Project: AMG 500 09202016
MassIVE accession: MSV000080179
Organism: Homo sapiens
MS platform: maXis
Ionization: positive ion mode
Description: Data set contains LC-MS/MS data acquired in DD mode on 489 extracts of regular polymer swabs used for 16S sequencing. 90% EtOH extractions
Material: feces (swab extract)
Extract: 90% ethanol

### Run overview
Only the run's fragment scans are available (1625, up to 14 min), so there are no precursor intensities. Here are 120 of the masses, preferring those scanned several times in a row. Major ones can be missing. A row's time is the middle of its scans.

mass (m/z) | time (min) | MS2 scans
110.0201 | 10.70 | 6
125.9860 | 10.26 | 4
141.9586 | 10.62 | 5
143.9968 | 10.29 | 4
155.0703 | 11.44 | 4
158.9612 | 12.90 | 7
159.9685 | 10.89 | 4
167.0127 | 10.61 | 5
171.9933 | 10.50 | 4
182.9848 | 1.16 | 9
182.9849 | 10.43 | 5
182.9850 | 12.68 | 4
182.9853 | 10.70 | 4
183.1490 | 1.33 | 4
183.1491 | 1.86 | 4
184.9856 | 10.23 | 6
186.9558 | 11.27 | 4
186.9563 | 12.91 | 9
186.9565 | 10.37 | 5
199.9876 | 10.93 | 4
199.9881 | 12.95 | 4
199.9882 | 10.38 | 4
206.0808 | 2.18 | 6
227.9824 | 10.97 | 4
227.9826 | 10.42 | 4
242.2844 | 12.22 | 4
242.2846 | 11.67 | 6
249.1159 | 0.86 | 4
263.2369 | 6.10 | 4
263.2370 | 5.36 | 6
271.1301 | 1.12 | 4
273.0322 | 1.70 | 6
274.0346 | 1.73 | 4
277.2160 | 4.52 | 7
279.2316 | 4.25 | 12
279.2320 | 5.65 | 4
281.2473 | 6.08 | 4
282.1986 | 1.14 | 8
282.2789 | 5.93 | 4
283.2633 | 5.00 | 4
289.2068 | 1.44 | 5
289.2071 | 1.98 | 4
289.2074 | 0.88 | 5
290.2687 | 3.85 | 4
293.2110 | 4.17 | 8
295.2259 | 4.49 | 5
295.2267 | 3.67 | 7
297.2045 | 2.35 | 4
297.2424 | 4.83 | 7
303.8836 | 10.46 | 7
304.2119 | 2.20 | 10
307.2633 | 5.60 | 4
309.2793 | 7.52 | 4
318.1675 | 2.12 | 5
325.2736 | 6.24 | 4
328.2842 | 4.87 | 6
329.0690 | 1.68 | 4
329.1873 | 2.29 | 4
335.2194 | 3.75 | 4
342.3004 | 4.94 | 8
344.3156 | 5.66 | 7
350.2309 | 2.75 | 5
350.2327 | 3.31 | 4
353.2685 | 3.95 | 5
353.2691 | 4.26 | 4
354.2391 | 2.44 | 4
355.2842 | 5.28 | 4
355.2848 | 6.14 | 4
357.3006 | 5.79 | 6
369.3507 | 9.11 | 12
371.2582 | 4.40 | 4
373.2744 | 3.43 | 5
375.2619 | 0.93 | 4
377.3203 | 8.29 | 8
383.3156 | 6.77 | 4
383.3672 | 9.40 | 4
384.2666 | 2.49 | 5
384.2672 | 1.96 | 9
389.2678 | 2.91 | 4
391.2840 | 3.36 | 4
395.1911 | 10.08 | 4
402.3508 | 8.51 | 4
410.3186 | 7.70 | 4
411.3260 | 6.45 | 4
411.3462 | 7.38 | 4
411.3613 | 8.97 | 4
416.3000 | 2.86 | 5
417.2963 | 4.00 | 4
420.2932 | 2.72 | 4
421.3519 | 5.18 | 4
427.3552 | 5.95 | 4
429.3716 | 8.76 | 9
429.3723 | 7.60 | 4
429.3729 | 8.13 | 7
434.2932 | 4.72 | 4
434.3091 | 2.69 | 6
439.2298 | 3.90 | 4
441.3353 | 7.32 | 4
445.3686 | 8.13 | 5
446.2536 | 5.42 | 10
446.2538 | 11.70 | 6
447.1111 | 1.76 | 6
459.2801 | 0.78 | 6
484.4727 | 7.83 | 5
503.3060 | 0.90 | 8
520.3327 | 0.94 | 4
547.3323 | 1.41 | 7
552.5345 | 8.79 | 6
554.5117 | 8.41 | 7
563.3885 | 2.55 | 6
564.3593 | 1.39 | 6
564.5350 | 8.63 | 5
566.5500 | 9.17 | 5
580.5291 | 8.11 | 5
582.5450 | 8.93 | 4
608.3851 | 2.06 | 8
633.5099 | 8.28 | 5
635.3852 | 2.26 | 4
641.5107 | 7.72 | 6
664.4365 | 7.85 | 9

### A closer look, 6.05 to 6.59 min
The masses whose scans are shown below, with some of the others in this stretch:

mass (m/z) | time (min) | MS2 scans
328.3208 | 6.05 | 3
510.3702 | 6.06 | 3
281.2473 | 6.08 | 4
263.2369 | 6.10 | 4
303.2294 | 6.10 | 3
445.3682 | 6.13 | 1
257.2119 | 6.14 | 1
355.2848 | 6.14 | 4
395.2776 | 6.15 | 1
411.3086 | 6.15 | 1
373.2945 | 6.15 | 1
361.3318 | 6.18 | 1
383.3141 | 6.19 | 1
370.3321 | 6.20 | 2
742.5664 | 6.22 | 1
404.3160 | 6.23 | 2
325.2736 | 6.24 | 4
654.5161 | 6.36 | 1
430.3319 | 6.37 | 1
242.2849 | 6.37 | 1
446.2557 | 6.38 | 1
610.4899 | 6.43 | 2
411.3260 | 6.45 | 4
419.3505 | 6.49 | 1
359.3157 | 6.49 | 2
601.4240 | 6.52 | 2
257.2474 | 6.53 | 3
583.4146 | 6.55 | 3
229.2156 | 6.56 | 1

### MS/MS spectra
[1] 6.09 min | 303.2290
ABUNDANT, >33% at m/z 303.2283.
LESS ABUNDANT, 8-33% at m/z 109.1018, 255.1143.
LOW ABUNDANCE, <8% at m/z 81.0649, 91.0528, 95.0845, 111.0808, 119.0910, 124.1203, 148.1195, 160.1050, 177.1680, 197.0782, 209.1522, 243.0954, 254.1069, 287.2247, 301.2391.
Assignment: Ion formula C18H32NaO2+; adduct and structure open. Another ion of the same compound would help confirm this.

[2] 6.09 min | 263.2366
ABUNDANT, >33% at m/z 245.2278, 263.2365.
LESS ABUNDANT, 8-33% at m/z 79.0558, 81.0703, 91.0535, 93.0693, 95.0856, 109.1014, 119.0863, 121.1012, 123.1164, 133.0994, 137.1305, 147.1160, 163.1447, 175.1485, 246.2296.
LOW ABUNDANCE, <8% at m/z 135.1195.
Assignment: Ion formula C18H31O+; adduct and structure open. Class: Fatty Acyls.
Peak formulas, by exact mass: 81.0703: C6H9+; 91.0535: C7H7+; 93.0693: C7H9+; 95.0856: C7H11+; 109.1014: C8H13+; 119.0863: C9H11+; 121.1012: C9H13+; 123.1164: C9H15+; 147.1160: C11H15+; 175.1485: C13H19+ loss of C5H12O; 263.2365: C18H31O+ precursor

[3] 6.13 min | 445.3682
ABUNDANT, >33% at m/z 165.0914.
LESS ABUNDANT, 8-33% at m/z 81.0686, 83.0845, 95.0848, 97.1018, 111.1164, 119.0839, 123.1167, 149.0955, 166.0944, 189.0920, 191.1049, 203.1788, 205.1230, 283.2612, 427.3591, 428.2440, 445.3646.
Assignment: Ion formula C29H49O3+; adduct and structure open. Class: Prenol lipids. This scan alone may not settle the call.
Peak formulas, by exact mass: 81.0686: C6H9+; 83.0845: C6H11+; 95.0848: C7H11+; 97.1018: C7H13+; 111.1164: C8H15+; 123.1167: C9H15+; 149.0955: C10H13O+; 165.0914: C10H13O2+; 191.1049: C12H15O2+; 203.1788: C15H23+; 205.1230: C13H17O2+; 283.2612: C18H35O2+; 427.3591: C29H47O2+ loss of H2O

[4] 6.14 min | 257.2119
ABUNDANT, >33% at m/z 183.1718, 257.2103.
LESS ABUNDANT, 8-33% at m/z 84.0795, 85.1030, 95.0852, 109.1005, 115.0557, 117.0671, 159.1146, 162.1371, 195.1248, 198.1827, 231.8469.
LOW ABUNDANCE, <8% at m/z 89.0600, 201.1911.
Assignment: Fragments with one fitting formula: 109.1005 C8H13+, 95.0852 C7H11+, 89.0600 C4H9O2+. No confident formula. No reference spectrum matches.

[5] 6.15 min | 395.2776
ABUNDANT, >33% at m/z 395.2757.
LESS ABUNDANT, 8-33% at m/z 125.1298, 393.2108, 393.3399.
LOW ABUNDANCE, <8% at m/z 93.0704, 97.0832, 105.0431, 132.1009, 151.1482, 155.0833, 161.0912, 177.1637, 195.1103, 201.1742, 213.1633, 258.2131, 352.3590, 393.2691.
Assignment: Best ion formula, uncertain: C21H40NaO5+. Another ion of the same compound would help confirm this.

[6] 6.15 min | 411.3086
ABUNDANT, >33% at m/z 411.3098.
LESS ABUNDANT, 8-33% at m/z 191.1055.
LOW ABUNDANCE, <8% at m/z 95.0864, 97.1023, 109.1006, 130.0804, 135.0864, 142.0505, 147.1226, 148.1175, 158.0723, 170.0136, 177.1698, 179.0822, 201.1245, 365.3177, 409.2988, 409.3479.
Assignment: Fragments with one fitting formula: 147.1226 C5H15N4O+, 109.1006 C8H13+, 95.0864 C7H11+. No confident formula. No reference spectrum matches.

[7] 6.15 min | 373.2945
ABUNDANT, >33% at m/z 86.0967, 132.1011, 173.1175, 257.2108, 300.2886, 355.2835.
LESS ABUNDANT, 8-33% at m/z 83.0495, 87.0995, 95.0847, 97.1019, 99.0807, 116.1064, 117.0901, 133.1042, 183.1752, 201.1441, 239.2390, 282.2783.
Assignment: Neutral losses: H2O to 355.2835. Fragments with one fitting formula: 173.1175 C9H17O3+, 99.0807 C6H11O+, 97.1019 C7H13+, 95.0847 C7H11+, 86.0967 C5H12N+, 83.0495 C5H7O+. No confident formula. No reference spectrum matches.

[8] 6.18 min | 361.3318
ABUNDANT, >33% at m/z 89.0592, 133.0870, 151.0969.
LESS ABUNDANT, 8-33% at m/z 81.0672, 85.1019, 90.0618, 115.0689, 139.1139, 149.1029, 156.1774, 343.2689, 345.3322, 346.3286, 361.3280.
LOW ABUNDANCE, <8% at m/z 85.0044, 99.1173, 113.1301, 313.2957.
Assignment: [M+H]+ of C21H44O4; a weak lead is 2-[2-(2-pentadecoxyethoxy)ethoxy]ethanol, CCCCCCCCCCCCCCCOCCOCCOCCO or something close to it. Class: Organooxygen compounds. This scan alone may not settle the call.
Peak formulas, by exact mass: 85.1019: C6H13+; 99.1173: C7H15+; 151.0969: C6H15O4+

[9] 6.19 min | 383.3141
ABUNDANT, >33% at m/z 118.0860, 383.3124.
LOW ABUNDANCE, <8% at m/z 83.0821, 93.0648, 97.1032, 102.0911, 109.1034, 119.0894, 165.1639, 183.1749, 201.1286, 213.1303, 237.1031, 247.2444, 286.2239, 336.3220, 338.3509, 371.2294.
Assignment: Elutes with scan 8, and together they fit one molecule, C21H44O4, as [M+H]+ there and [M+Na]+ here. Without that clue: Best ion formula, uncertain: C23H43O4+.

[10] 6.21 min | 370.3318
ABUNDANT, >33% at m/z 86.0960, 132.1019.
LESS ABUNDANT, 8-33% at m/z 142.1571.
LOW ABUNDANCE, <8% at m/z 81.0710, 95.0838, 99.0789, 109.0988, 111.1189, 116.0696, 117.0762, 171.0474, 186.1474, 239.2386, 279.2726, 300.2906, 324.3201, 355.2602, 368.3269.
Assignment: Ion formula C22H44NO3+; adduct and structure open. This scan alone may not settle the call.
Peak formulas, by exact mass: 86.0960: C5H12N+; 132.1019: C6H14NO2+; 186.1474: C10H20NO2+; 300.2906: C18H38NO2+ loss of C4H6O

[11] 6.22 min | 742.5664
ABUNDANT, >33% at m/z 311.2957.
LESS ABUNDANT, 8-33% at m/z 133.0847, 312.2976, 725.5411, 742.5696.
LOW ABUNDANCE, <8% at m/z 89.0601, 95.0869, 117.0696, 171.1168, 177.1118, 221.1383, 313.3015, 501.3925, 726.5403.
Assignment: [M+NH4]+ of C38H76O12; a weak lead is CCCCCCCCCCCCCCCCCC(=O)OCCOCCOCCOCCOCCOCCOCCOCCOCCOCCO or something close to it. Class: Fatty Acyls.
Peak formulas, by exact mass: 89.0601: C4H9O2+; 133.0847: C6H13O3+; 311.2957: C20H39O2+; 725.5411: C38H77O12+ loss of NH3; 742.5696: C38H80NO12+ precursor

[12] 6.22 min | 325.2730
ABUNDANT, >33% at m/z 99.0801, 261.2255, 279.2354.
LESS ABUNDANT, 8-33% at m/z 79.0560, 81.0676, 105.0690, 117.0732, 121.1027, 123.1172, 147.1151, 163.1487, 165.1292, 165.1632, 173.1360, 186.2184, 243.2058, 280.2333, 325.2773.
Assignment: Best ion formula, uncertain: C20H37O3+. Much of the strong signal is not assigned to this ion.

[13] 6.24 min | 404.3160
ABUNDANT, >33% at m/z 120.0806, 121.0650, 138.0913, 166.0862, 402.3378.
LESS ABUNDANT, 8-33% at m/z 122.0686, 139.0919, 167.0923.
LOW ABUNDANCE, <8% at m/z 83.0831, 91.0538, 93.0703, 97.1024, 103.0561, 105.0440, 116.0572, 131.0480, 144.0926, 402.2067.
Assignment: [M+H]+ of C25H41NO3; a weak lead is Phe-C16:0, CCCCCCCCCCCCCCCC(=O)NC(Cc1ccccc1)C(=O)O or something close to it. This scan alone may not settle the call.
Peak formulas, by exact mass: 93.0703: C7H9+; 120.0806: C8H10N+; 121.0650: C8H9O+; 138.0913: C8H12NO+; 166.0862: C9H12NO2+

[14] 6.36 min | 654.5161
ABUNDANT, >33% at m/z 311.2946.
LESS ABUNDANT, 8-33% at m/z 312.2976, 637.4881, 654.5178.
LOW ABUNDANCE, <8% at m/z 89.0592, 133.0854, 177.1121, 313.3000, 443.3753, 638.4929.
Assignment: [M+NH4]+ of C34H68O10; probably CCCCCCCCCCCCCCCCCC(=O)OCCOCCOCCOCCOCCOCCOCCOCCO or a near isomer.
Peak formulas, by exact mass: 311.2946: C20H39O2+; 637.4881: C34H69O10+ loss of NH3; 654.5178: C34H72NO10+ precursor

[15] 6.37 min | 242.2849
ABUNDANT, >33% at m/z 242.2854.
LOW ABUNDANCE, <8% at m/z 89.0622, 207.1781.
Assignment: Best ion formula, uncertain: C16H36N+. This scan alone may not settle the call.

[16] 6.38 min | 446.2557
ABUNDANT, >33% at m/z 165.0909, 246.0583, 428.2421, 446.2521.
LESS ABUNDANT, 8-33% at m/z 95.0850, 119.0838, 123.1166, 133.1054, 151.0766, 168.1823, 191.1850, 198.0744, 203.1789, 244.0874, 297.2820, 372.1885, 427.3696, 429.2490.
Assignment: Fragments with one fitting formula: 123.1166 C9H15+, 95.0850 C7H11+. No confident formula. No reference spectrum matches.

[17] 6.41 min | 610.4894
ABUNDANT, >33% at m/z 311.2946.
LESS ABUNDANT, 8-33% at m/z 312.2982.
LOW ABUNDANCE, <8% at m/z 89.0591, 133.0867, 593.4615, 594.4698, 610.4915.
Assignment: [M+NH4]+ of C32H64O9; a weak lead is CCCCCCCCCCCCCCCCCC(=O)OCCOCCOCCOCCOCCOCCOCCO or something close to it.
Peak formulas, by exact mass: 311.2946: C20H39O2+; 593.4615: C32H65O9+ loss of NH3; 610.4915: C32H68NO9+ precursor

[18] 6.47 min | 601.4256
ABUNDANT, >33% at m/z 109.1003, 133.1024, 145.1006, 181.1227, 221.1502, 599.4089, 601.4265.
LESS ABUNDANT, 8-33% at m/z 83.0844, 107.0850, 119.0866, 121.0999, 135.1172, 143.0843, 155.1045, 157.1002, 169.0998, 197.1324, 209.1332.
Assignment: Ion formula C40H57O4+; adduct and structure open.
Peak formulas, by exact mass: 83.0844: C6H11+; 107.0850: C8H11+; 109.1003: C8H13+; 121.0999: C9H13+; 135.1172: C10H15+; 143.0843: C11H11+; 145.1006: C11H13+; 157.1002: C12H13+; 169.0998: C13H13+; 181.1227: C11H17O2+; 197.1324: C15H17+; 209.1332: C16H17+; 601.4265: C40H57O4+ precursor

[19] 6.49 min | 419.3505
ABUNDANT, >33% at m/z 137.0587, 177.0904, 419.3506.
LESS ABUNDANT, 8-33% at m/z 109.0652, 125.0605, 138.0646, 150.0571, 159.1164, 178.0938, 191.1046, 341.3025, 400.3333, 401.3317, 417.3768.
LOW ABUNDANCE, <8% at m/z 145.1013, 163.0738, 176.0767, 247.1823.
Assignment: Best ion formula, uncertain: C27H47O3+.
Structure candidates for C27H46O3 [M+H]+, most likely first: Cc1cc(O)cc2c1OC(C)(CCCC(C)CCCC(C)CCCC(C)CO)CC2 (14%); none of these (86%)
Peak formulas, by exact mass: 109.0652: C7H9O+; 125.0605: C7H9O2+; 137.0587: C8H9O2+; 145.1013: C11H13+; 159.1164: C12H15+; 177.0904: C11H13O2+; 341.3025: C21H41O3+ loss of C6H6; 400.3333: C27H44O2+•; 419.3506: C27H47O3+ precursor

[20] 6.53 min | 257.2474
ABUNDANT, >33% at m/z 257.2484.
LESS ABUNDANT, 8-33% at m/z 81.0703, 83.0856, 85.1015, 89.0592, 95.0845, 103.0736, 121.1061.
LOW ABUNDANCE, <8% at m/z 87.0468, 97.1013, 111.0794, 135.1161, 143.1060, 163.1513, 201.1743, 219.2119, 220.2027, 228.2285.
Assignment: Ion formula C16H33O2+; adduct and structure open.
Structure candidates for C16H32O2 [M+H]+, most likely first: Methyl pentadecanoate, CCCCCCCCCCCCCCC(=O)OC (25%); Palmitic acid, CCCCCCCCCCCCCCCC(=O)O (4%); none of these (71%)
Peak formulas, by exact mass: 81.0703: C6H9+; 83.0856: C6H11+; 85.1015: C6H13+; 95.0845: C7H11+; 97.1013: C7H13+; 111.0794: C7H11O+; 135.1161: C10H15+; 143.1060: C8H15O2+; 257.2484: C16H33O2+ precursor

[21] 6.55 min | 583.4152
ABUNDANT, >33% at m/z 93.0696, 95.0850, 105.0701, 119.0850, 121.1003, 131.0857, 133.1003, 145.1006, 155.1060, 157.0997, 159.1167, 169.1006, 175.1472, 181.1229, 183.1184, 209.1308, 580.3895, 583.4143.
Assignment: Ion formula C40H55O3+; adduct and structure open. Another ion of the same compound would help confirm this.
Peak formulas, by exact mass: 93.0696: C7H9+; 95.0850: C7H11+; 105.0701: C8H9+; 119.0850: C9H11+; 121.1003: C9H13+; 131.0857: C10H11+; 133.1003: C10H13+; 145.1006: C11H13+; 155.1060: C9H15O2+; 157.0997: C12H13+; 159.1167: C12H15+; 169.1006: C13H13+; 175.1472: C13H19+; 181.1229: C11H17O2+; 209.1308: C16H17+; 583.4143: C40H55O3+ precursor

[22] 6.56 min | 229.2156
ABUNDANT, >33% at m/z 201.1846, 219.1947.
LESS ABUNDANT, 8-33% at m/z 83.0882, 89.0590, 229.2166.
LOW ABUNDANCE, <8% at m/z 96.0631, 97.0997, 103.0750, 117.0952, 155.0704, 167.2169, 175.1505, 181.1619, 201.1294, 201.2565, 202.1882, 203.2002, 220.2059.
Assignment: Best ion formula, uncertain: C14H29O2+. The call may need more than this one scan.
Structure candidates for C14H28O2 [M+H]+, most likely first: Ethyl dodecanoate, CCCCCCCCCCCC(=O)OCC (47%); none of these (53%)
Peak formulas, by exact mass: 201.1846: C12H25O2+ loss of C2H4; 229.2166: C14H29O2+ precursor

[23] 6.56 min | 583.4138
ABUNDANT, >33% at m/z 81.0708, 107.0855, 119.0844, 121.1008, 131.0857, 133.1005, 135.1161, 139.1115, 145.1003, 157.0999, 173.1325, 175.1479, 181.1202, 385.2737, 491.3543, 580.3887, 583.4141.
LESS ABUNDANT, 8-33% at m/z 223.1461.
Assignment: Ion formula C40H55O3+; adduct and structure open. Another ion of the same compound would help confirm this.
Peak formulas, by exact mass: 81.0708: C6H9+; 107.0855: C8H11+; 119.0844: C9H11+; 121.1008: C9H13+; 131.0857: C10H11+; 133.1005: C10H13+; 135.1161: C10H15+; 139.1115: C9H15O+; 145.1003: C11H13+; 157.0999: C12H13+; 173.1325: C13H17+; 175.1479: C13H19+; 223.1461: C17H19+; 385.2737: C25H37O3+; 491.3543: C33H47O3+ loss of C7H8; 583.4141: C40H55O3+ precursor

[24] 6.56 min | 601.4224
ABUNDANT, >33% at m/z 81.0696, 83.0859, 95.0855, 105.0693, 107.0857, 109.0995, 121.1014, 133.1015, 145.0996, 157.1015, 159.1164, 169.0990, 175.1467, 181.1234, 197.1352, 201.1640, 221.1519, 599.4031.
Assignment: Ion formula C40H57O4+; adduct and structure open.
Peak formulas, by exact mass: 81.0696: C6H9+; 83.0859: C6H11+; 95.0855: C7H11+; 105.0693: C8H9+; 107.0857: C8H11+; 121.1014: C9H13+; 133.1015: C10H13+; 157.1015: C12H13+; 159.1164: C12H15+; 175.1467: C13H19+; 201.1640: C15H21+; 221.1519: C14H21O2+

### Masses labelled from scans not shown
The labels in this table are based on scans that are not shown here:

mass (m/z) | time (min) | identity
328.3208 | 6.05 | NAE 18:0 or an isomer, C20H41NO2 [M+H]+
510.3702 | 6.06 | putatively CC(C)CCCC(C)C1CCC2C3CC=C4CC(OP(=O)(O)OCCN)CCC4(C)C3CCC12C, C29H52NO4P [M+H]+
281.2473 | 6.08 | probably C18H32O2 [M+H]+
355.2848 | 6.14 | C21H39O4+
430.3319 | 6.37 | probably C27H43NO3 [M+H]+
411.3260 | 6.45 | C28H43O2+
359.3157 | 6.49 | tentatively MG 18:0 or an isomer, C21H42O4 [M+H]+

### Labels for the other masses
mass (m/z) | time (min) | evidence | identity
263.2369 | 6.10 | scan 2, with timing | probably [M+H-H2O]+ of the molecule that gives 281.2473 (C18H32O2)
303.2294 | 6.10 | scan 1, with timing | probably [M+Na]+ of the molecule that gives 281.2473 (C18H32O2)
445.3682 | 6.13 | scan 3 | probably C29H49O3+
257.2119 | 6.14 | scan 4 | unassigned
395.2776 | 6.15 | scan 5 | tentatively C21H40NaO5+
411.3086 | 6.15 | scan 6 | unassigned
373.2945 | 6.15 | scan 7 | unassigned
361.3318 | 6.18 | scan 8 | tentatively 2-[2-(2-pentadecoxyethoxy)ethoxy]ethanol or an isomer, C21H44O4 [M+H]+, usually a lab contaminant
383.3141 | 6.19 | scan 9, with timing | tentatively C23H43O4+, though it may just be [M+Na]+ of the molecule that gives 361.3318 (tentatively 2-[2-(2-pentadecoxyethoxy)ethoxy]ethanol or an isomer), usually a lab contaminant
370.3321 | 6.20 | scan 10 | probably C22H44NO3+
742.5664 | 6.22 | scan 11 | tentatively CCCCCCCCCCCCCCCCCC(=O)OCCOCCOCCOCCOCCOCCOCCOCCOCCOCCO or an isomer, C38H76O12 [M+NH4]+, usually a lab contaminant
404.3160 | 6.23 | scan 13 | tentatively Phe-C16:0 or an isomer, C25H41NO3 [M+H]+
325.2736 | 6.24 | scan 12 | tentatively C20H37O3+ (the spectrum may be mixed)
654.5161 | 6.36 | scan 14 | likely CCCCCCCCCCCCCCCCCC(=O)OCCOCCOCCOCCOCCOCCOCCOCCO or an isomer, C34H68O10 [M+NH4]+, usually a lab contaminant
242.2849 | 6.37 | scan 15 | tentatively C16H36N+
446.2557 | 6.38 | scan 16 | unassigned
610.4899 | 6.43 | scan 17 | tentatively CCCCCCCCCCCCCCCCCC(=O)OCCOCCOCCOCCOCCOCCOCCO or an isomer, C32H64O9 [M+NH4]+, usually a lab contaminant
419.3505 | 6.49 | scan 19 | tentatively C27H47O3+
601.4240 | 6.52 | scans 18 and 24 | C40H57O4+
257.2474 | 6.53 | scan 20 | C16H33O2+
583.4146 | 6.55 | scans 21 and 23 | probably C40H55O3+
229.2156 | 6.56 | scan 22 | tentatively C14H29O2+

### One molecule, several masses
- At 6.08 min, 3 masses probably come from one molecule, C18H32O2: 281.2473 [M+H]+, 303.2294 [M+Na]+ and 263.2369 [M+H-H2O]+.